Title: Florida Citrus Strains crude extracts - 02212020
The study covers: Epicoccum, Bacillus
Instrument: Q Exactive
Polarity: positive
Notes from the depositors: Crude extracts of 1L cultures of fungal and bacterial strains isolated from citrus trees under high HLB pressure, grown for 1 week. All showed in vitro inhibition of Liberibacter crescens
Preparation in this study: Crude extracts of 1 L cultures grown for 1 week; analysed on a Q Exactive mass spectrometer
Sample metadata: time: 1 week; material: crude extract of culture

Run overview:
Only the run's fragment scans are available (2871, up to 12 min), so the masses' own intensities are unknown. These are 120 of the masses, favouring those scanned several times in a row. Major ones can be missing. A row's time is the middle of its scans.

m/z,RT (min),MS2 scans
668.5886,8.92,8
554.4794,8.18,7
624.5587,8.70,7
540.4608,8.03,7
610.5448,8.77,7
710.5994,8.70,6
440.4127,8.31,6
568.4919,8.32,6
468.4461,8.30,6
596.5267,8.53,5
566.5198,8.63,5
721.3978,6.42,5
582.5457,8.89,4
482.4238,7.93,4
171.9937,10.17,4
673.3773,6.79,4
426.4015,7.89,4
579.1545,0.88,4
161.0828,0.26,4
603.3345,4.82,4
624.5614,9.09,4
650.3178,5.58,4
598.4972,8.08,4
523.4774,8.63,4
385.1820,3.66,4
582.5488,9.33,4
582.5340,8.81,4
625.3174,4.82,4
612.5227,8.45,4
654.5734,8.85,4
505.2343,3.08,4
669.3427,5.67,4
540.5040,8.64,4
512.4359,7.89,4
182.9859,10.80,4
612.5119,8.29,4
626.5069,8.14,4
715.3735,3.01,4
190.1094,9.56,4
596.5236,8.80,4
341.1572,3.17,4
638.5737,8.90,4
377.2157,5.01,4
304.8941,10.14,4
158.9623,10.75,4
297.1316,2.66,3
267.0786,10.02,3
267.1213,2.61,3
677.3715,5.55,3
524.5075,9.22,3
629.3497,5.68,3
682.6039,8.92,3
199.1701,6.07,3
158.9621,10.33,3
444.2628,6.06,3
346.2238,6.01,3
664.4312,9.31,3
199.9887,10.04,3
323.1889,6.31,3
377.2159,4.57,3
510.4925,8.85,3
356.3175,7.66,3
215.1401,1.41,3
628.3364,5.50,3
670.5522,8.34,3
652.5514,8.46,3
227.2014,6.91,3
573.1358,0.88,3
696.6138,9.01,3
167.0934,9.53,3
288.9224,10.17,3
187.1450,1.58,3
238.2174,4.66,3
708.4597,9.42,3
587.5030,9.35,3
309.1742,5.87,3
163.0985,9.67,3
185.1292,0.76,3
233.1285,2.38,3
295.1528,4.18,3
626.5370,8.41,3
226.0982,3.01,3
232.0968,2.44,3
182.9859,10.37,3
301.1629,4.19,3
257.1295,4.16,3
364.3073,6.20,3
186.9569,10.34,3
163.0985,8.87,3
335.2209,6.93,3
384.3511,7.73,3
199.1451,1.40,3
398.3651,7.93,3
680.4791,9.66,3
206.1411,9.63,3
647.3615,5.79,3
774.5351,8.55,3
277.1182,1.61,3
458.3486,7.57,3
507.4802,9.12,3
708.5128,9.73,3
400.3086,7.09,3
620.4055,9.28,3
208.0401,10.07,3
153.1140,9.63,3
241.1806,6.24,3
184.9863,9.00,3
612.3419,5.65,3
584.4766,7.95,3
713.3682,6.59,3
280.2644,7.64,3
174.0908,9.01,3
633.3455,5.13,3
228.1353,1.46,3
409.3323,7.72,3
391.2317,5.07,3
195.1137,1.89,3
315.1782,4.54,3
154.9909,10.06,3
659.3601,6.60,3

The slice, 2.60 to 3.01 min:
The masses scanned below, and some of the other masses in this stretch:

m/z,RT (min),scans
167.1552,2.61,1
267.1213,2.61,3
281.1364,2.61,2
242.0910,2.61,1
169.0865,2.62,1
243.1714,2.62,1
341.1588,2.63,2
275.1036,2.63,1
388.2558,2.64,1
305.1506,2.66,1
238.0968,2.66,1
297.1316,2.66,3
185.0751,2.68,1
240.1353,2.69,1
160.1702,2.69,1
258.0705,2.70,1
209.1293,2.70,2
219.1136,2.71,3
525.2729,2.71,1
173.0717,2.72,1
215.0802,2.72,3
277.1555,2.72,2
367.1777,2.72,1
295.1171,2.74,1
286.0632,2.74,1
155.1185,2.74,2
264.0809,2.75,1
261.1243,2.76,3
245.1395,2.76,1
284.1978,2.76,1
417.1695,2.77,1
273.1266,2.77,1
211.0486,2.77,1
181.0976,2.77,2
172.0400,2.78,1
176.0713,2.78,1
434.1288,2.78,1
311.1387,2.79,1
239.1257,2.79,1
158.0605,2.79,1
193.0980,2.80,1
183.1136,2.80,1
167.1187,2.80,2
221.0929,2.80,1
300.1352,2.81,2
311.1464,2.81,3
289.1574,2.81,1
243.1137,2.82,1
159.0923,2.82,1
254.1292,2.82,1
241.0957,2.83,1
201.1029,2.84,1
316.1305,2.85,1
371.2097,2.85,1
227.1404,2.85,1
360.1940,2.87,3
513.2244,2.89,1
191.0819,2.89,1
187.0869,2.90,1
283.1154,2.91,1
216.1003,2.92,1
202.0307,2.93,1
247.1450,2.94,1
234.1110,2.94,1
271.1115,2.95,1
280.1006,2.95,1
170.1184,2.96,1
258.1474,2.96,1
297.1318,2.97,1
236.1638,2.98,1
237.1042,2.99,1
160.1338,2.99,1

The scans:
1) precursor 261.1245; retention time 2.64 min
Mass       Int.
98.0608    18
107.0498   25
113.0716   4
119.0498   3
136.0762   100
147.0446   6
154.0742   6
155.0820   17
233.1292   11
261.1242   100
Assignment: Putatively cyclo(tyrosyl-prolyl) (C14H16N2O3, [M+H]+): O=C1NC(Cc2ccc(O)cc2)C(=O)N2CCCC12. Compound class: Organic acids and derivatives > Carboxylic acids and derivatives.
Assigned peaks:
261.1242 C14H17N2O3+ (precursor)
233.1292 C13H17N2O2+
155.0820 C7H11N2O2+
147.0446 C9H7O2+
136.0762 C8H10NO+ tyrosine immonium
119.0498 C8H7O+
113.0716 C5H9N2O+
107.0498 C7H7O+ hydroxybenzyl
98.0608 C5H8NO+

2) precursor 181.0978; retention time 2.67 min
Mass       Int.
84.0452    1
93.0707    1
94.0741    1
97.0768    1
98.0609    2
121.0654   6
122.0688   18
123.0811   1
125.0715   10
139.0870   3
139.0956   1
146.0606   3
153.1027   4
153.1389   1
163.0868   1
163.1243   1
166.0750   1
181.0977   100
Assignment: Composition C9H13N2O2+; not identified further.
Assigned peaks:
181.0977 C9H13N2O2+ (precursor)
163.0868 C9H11N2O+
153.1027 C8H13N2O+
146.0606 C9H8NO+
139.0870 C7H11N2O+
125.0715 C6H9N2O+
123.0811 C8H11O+
121.0654 C8H9O+
98.0609 C5H8NO+
97.0768 C5H9N2+
84.0452 C4H6NO+

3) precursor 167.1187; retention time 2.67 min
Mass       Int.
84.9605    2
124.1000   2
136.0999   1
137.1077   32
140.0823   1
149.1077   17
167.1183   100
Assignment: Likely formula C9H14N2O ([M+H]+, ion C9H15N2O+).
Assigned peaks:
167.1183 C9H15N2O+ (precursor)
149.1077 C9H13N2+
137.1077 C8H13N2+
Structure candidates for C9H14N2O [M+H]+, most likely first:
2-(3,5,6-trimethylpyrazin-2-yl)ethanol, Cc1nc(C)c(CCO)nc1C: 0.18
something else: 0.82

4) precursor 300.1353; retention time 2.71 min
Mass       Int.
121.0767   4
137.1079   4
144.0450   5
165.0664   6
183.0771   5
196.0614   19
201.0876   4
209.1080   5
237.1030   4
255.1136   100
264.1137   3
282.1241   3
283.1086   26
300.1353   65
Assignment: Likely formula C16H17N3O3 ([M+H]+, ion C16H18N3O3+).
Assigned peaks:
300.1353 C16H18N3O3+ (precursor)
283.1086 C16H15N2O3+
255.1136 C15H15N2O2+
209.1080 C14H13N2+
183.0771 C8H11N2O3+
165.0664 C8H9N2O2+
144.0450 C9H6NO+
137.1079 C8H13N2+
121.0767 C7H9N2+
Structure candidates for C16H17N3O3 [M+H]+, most likely first:
O=C1C2CC3(O)c4ccccc4NC3N2C(=O)C2CCCN12: 0.50
O=C1C(CC23OC2Nc2ccccc23)N=C(O)C2CCCN12 (in silico): 0.04
something else: 0.46

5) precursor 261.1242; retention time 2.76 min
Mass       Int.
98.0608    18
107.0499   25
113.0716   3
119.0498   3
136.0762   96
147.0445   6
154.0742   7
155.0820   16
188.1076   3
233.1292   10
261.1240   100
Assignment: C14H16N2O3, seen as [M+H]+. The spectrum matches cyclo(tyrosyl-prolyl), O=C1NC(Cc2ccc(O)cc2)C(=O)N2CCCC12 (MSI level 2). Belongs to Carboxylic acids and derivatives.
Assigned peaks:
261.1240 C14H17N2O3+ (precursor)
233.1292 C13H17N2O2+
188.1076 C12H14NO+
155.0820 C7H11N2O2+
147.0445 C9H7O2+
136.0762 C8H10NO+ tyrosine immonium
119.0498 C8H7O+
113.0716 C5H9N2O+
107.0499 C7H7O+ hydroxybenzyl
98.0608 C5H8NO+

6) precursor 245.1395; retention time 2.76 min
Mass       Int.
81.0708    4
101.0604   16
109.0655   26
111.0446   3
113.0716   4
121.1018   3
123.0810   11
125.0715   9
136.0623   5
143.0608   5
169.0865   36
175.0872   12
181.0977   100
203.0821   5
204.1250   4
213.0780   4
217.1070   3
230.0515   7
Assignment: Composition C12H21O5+; not identified further. Another ion of the same compound would help confirm this. Much of the strong signal is not assigned to this ion.

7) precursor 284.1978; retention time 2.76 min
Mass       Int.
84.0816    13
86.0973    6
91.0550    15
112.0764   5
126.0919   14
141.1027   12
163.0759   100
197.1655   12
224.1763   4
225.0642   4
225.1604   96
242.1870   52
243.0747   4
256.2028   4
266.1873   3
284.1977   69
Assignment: Composition C14H26N3O3+; not identified further.
Assigned peaks:
284.1977 C14H26N3O3+ (precursor)
256.2028 C13H26N3O2+
242.1870 C12H24N3O2+
225.1604 C12H21N2O2+
224.1763 C12H22N3O+
197.1655 C11H21N2O+
141.1027 C7H13N2O+
126.0919 C7H12NO+
112.0764 C6H10NO+
91.0550 C7H7+
86.0973 C5H12N+
84.0816 C5H10N+
Structure candidates for C14H25N3O3 [M+H]+, most likely first:
CC(=O)NCCCCC1NC(=O)C(CC(C)C)NC1=O (in silico): 0.13
something else: 0.87

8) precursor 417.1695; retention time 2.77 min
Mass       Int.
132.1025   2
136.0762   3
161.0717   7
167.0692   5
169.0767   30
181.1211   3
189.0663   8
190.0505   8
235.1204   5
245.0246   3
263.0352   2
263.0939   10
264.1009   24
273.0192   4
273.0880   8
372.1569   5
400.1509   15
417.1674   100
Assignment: Fragments with one fitting formula: 136.0762 C8H10NO+, 132.1025 C6H14NO2+.

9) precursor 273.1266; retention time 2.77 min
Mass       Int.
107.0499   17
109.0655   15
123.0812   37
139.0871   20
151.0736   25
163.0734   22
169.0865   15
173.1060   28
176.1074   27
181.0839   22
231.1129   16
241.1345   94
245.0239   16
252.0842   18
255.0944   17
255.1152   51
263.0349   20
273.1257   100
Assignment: Precursor loses H2O to 255.1152. Fragments with one fitting formula: 139.0871 C7H11N2O+, 123.0812 C8H11O+, 109.0655 C7H9O+, 107.0499 C7H7O+.

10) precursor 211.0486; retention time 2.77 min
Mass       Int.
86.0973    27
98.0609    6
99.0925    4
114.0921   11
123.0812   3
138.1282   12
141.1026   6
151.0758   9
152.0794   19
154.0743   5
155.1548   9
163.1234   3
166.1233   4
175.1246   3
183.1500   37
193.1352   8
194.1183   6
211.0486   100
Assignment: Fragments with one fitting formula: 99.0925 C5H11N2+, 98.0609 C5H8NO+.

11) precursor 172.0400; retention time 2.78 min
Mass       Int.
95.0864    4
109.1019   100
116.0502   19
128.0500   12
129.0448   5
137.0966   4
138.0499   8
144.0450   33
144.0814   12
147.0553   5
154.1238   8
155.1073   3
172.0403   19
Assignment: Likely formula C10H5NO2 ([M+H]+, ion C10H6NO2+).

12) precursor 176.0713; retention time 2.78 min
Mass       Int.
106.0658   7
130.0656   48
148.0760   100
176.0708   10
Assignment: Composition C10H10NO2+; not identified further.
Assigned peaks:
176.0708 C10H10NO2+ (precursor)
148.0760 C9H10NO+
130.0656 C9H8N+
106.0658 C7H8N+

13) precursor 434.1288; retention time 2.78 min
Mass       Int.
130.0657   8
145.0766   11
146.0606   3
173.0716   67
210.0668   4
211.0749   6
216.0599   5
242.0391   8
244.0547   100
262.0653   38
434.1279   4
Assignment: Fragments with one fitting formula: 145.0766 C9H9N2+, 130.0657 C9H8N+.

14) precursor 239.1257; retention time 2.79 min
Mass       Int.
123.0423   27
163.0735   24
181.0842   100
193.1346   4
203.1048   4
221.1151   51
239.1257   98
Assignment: Likely formula C11H20O4 ([M+Na]+, ion C11H20NaO4+).
Assigned peaks:
239.1257 C11H20NaO4+ (precursor)
221.1151 C11H18NaO3+
181.0842 C8H14NaO3+
163.0735 C8H12NaO2+
123.0423 C5H8NaO2+

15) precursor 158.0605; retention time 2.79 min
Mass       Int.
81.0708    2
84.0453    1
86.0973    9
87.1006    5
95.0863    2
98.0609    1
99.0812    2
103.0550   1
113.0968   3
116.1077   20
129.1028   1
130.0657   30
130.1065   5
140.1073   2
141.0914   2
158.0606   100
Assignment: Likely formula C10H7NO ([M+H]+, ion C10H8NO+).

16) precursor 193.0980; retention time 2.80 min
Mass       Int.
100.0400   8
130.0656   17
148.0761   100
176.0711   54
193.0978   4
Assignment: Likely formula C10H12N2O2 ([M+H]+, ion C10H13N2O2+).
Assigned peaks:
193.0978 C10H13N2O2+ (precursor)
176.0711 C10H10NO2+
148.0761 C9H10NO+
130.0656 C9H8N+
100.0400 C4H6NO2+

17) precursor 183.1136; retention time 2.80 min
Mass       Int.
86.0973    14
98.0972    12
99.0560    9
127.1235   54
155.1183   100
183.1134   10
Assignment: Likely formula C9H14N2O2 ([M+H]+, ion C9H15N2O2+).
Assigned peaks:
183.1134 C9H15N2O2+ (precursor)
155.1183 C8H15N2O+
127.1235 C7H15N2+
99.0560 C4H7N2O+
98.0972 C6H12N+
86.0973 C5H12N+
Structure candidates for C9H14N2O2 [M+H]+, most likely first:
Cyclo(dehydroala-Leu), C=C1NC(=O)C(CC(C)C)NC1=O: 0.25
Brevibactin B, CC=C1NC(=O)C(C(C)C)NC1=O: 0.04
something else: 0.71

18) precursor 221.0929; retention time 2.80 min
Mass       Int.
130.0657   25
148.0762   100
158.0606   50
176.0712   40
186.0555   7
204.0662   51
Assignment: [M+H]+ of C11H12N2O3; best candidate, uncertain: Oxindolylalanine, NC(CC1C(=O)Nc2ccccc21)C(=O)O.
Assigned peaks:
204.0662 C11H10NO3+
186.0555 C11H8NO2+
176.0712 C10H10NO2+
158.0606 C10H8NO+
148.0762 C9H10NO+
130.0657 C9H8N+
Structure candidates for C11H12N2O3 [M+H]+, most likely first:
Oxindolylalanine, NC(CC1C(=O)Nc2ccccc21)C(=O)O: 0.57
2-amino-3-(5-hydroxy-1H-indol-4-yl)propanoic acid, NC(Cc1c(O)ccc2[nH]ccc12)C(=O)O: 0.04
3-(4-oxo-2,3-dihydro-1H-quinazolin-2-yl)propanoic acid, O=C(O)CCC1NC(=O)c2ccccc2N1: 0.03
something else: 0.36

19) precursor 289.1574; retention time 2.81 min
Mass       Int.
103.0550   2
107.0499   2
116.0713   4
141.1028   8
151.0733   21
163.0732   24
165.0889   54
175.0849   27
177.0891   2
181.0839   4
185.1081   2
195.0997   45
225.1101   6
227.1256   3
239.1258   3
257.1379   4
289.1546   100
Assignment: Fragments with one fitting formula: 141.1028 C7H13N2O+, 116.0713 C5H10NO2+.

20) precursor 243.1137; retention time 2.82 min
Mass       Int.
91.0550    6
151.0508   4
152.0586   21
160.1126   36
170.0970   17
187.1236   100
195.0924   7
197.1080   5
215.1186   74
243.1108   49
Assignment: Composition C14H15N2O2+; not identified further.
Assigned peaks:
215.1186 C13H15N2O+
197.1080 C13H13N2+
195.0924 C13H11N2+
187.1236 C12H15N2+
170.0970 C12H12N+
160.1126 C11H14N+
152.0586 C7H8N2O2+•
91.0550 C7H7+

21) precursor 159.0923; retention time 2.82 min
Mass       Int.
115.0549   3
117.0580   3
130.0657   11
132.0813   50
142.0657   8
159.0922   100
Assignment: Composition C10H11N2+; not identified further.
Assigned peaks:
159.0922 C10H11N2+ (precursor)
142.0657 C10H8N+
132.0813 C9H10N+
130.0657 C9H8N+
115.0549 C9H7+

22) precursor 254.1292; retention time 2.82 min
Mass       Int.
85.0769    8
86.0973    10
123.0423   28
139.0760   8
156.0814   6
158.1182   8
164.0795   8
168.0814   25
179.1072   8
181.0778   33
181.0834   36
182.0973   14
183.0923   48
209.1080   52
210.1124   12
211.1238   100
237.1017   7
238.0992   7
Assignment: Tentative composition C15H16N3O+.
Assigned peaks:
238.0992 C14H12N3O+
211.1238 C14H15N2+
209.1080 C14H13N2+
183.0923 C12H11N2+
182.0973 C13H12N+
181.0778 C12H9N2+
168.0814 C12H10N+
156.0814 C11H10N+
85.0769 C4H9N2+

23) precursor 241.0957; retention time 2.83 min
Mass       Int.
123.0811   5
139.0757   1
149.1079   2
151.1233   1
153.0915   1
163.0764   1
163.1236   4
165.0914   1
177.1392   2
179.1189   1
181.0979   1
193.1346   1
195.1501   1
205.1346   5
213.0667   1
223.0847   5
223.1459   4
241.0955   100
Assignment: Composition C12H14N2NaO2+; not identified further. Another ion of the same compound would help confirm this.

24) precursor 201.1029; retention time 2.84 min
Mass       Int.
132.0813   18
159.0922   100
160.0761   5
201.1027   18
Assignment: Composition C12H13N2O+; not identified further.
Assigned peaks:
201.1027 C12H13N2O+ (precursor)
160.0761 C10H10NO+
159.0922 C10H11N2+
132.0813 C9H10N+

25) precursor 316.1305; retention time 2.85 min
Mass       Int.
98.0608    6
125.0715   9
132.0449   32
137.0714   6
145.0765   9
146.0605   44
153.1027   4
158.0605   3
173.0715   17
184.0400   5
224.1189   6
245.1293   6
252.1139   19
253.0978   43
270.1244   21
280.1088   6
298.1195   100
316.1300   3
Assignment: Likely formula C16H17N3O4 ([M+H]+, ion C16H18N3O4+).
Assigned peaks:
316.1300 C16H18N3O4+ (precursor)
298.1195 C16H16N3O3+
280.1088 C16H14N3O2+
270.1244 C15H16N3O2+
253.0978 C15H13N2O2+
252.1139 C15H14N3O+
245.1293 C14H17N2O2+
224.1189 C14H14N3+
184.0400 C11H6NO2+
173.0715 C10H9N2O+
153.1027 C8H13N2O+
146.0605 C9H8NO+
145.0765 C9H9N2+
137.0714 C7H9N2O+
132.0449 C8H6NO+
125.0715 C6H9N2O+
98.0608 C5H8NO+
Structure candidates for C16H17N3O4 [M+H]+, most likely first:
Asperochramide D, O=C1NC(CC2(O)C(=O)Nc3ccccc32)C(=O)N2CCCC12: 0.34
O=C1C2CC3(O)c4cccc(O)c4NC3N2C(=O)C2CCCN12 (in silico): 0.03
something else: 0.63

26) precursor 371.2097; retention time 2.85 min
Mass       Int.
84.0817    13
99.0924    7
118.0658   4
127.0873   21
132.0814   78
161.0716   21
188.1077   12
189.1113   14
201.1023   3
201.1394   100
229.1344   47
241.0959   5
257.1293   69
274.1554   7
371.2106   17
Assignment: Fragments with one fitting formula: 132.0814 C9H10N+, 127.0873 C6H11N2O+, 99.0924 C5H11N2+, 84.0817 C5H10N+. Tentative formulas, best first: C20H27N4O3+, score 0.18.

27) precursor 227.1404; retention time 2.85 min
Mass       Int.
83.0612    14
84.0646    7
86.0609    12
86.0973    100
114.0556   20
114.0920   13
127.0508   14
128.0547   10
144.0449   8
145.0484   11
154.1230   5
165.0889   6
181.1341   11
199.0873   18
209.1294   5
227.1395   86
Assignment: Likely formula C11H18N2O3 ([M+H]+, ion C11H19N2O3+). Likely class: Carboxylic acids and derivatives.
Assigned peaks:
227.1395 C11H19N2O3+ (precursor)
209.1294 C11H17N2O2+
181.1341 C10H17N2O+
154.1230 C9H16NO+
127.0508 C5H7N2O2+
114.0920 C6H12NO+
114.0556 C5H8NO2+
86.0973 C5H12N+
86.0609 C4H8NO+
83.0612 C4H7N2+
Structure candidates for C11H18N2O3 [M+H]+, most likely first:
CC(C)CC1NC(=O)C2C(O)CCN2C1=O: 0.10
CC(C)CC1N=C(O)C2CCC(O)N2C1=O: 0.09
cyclo(L-Leu-L-4-Hyp), CC(C)CC1NC(=O)C2CC(O)CN2C1=O: 0.04
something else: 0.77

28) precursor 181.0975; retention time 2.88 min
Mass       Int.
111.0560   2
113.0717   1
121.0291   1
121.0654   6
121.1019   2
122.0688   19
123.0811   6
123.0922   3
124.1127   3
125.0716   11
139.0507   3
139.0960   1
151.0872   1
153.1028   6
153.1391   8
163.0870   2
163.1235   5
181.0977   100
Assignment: Composition C9H13N2O2+; not identified further.
Assigned peaks:
181.0977 C9H13N2O2+ (precursor)
163.0870 C9H11N2O+
153.1028 C8H13N2O+
151.0872 C8H11N2O+
139.0507 C6H7N2O2+
125.0716 C6H9N2O+
123.0922 C7H11N2+
123.0811 C8H11O+
121.0654 C8H9O+
121.0291 C7H5O2+
113.0717 C5H9N2O+
111.0560 C5H7N2O+

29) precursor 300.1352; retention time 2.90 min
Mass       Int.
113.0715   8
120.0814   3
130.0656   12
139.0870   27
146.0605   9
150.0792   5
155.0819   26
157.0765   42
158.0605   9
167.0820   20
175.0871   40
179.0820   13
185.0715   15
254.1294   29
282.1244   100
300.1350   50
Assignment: Tentatively O=C1C2CC3(O)c4ccccc4NC3N2C(=O)C2CCCN12 or a related isomer (C16H17N3O3, [M+H]+). Likely class: Indoles and derivatives.
Assigned peaks:
300.1350 C16H18N3O3+ (precursor)
282.1244 C16H16N3O2+
254.1294 C15H16N3O+
185.0715 C11H9N2O+
179.0820 C9H11N2O2+
175.0871 C10H11N2O+
167.0820 C8H11N2O2+
158.0605 C10H8NO+
157.0765 C10H9N2+
155.0819 C7H11N2O2+
146.0605 C9H8NO+
139.0870 C7H11N2O+
130.0656 C9H8N+
113.0715 C5H9N2O+

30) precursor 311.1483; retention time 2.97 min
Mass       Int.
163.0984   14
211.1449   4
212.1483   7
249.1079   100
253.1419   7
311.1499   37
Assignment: Tentative composition C14H24NaO6+. The call may need more than this one scan.

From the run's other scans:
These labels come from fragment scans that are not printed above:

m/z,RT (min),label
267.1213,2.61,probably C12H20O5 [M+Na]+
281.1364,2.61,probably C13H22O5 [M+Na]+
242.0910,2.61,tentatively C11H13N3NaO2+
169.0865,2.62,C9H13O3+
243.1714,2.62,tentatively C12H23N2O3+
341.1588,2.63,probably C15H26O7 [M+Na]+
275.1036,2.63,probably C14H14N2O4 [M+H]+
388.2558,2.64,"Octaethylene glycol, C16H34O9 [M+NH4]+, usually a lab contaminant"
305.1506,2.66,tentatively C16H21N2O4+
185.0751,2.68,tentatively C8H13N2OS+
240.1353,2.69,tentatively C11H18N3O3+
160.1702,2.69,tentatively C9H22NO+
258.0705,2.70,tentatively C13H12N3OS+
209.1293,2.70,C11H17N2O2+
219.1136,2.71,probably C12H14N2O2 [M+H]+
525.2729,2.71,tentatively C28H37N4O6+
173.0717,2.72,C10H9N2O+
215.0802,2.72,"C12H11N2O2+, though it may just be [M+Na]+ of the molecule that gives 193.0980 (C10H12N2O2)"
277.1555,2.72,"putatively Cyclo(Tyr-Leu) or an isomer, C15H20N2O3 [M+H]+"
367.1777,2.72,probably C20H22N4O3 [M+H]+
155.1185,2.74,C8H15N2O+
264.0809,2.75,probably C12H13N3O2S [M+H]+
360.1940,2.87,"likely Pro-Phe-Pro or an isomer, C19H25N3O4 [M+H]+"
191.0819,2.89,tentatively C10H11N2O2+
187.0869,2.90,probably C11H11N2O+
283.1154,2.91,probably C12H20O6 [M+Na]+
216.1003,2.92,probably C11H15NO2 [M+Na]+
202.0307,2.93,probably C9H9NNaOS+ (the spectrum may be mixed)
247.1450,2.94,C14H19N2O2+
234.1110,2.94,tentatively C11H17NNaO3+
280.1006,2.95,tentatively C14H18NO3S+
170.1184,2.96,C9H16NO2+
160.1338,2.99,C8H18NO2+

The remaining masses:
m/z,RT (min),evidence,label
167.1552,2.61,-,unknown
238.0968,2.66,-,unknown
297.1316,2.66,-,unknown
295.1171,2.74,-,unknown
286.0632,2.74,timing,probably [M+Na]+ of the molecule that gives 264.0809 (C12H13N3O2S)
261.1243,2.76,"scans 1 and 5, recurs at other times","putatively cyclo(tyrosyl-prolyl), C14H16N2O3 [M+H]+ (perhaps background, or a peak's tail)"
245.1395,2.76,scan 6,probably C12H21O5+ (the spectrum may be mixed)
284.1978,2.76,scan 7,C14H26N3O3+
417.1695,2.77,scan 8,unknown
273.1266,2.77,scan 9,unknown
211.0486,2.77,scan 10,unknown
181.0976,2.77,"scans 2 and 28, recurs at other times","C9H13N2O2+ (perhaps background, or a peak's tail)"
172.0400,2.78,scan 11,probably C10H5NO2 [M+H]+
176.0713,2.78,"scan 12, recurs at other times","C10H10NO2+ (perhaps background, or a peak's tail)"
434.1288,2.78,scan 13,unknown
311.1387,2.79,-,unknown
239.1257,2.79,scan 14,probably C11H20O4 [M+Na]+
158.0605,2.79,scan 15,probably C10H7NO [M+H]+
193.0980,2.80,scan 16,probably C10H12N2O2 [M+H]+
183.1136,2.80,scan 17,probably C9H14N2O2 [M+H]+
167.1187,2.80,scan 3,probably C9H14N2O [M+H]+
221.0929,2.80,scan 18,"tentatively Oxindolylalanine, C11H12N2O3 [M+H]+"
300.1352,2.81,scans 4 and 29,"tentatively O=C1C2CC3(O)c4ccccc4NC3N2C(=O)C2CCCN12 or an isomer, C16H17N3O3 [M+H]+"
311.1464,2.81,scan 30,tentatively C14H24NaO6+
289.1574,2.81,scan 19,unknown
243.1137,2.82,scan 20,C14H15N2O2+
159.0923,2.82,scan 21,C10H11N2+
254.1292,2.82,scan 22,tentatively C15H16N3O+
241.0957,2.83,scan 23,probably C12H14N2NaO2+
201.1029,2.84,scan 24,C12H13N2O+
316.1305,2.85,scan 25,probably C16H17N3O4 [M+H]+
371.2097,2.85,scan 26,unknown
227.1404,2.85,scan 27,probably C11H18N2O3 [M+H]+
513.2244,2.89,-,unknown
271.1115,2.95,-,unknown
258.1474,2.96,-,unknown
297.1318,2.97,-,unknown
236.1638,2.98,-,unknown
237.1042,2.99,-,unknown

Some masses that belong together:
- At 2.75 min, 2 masses probably come from one molecule, C12H13N3O2S: 264.0809 [M+H]+ and 286.0632 [M+Na]+.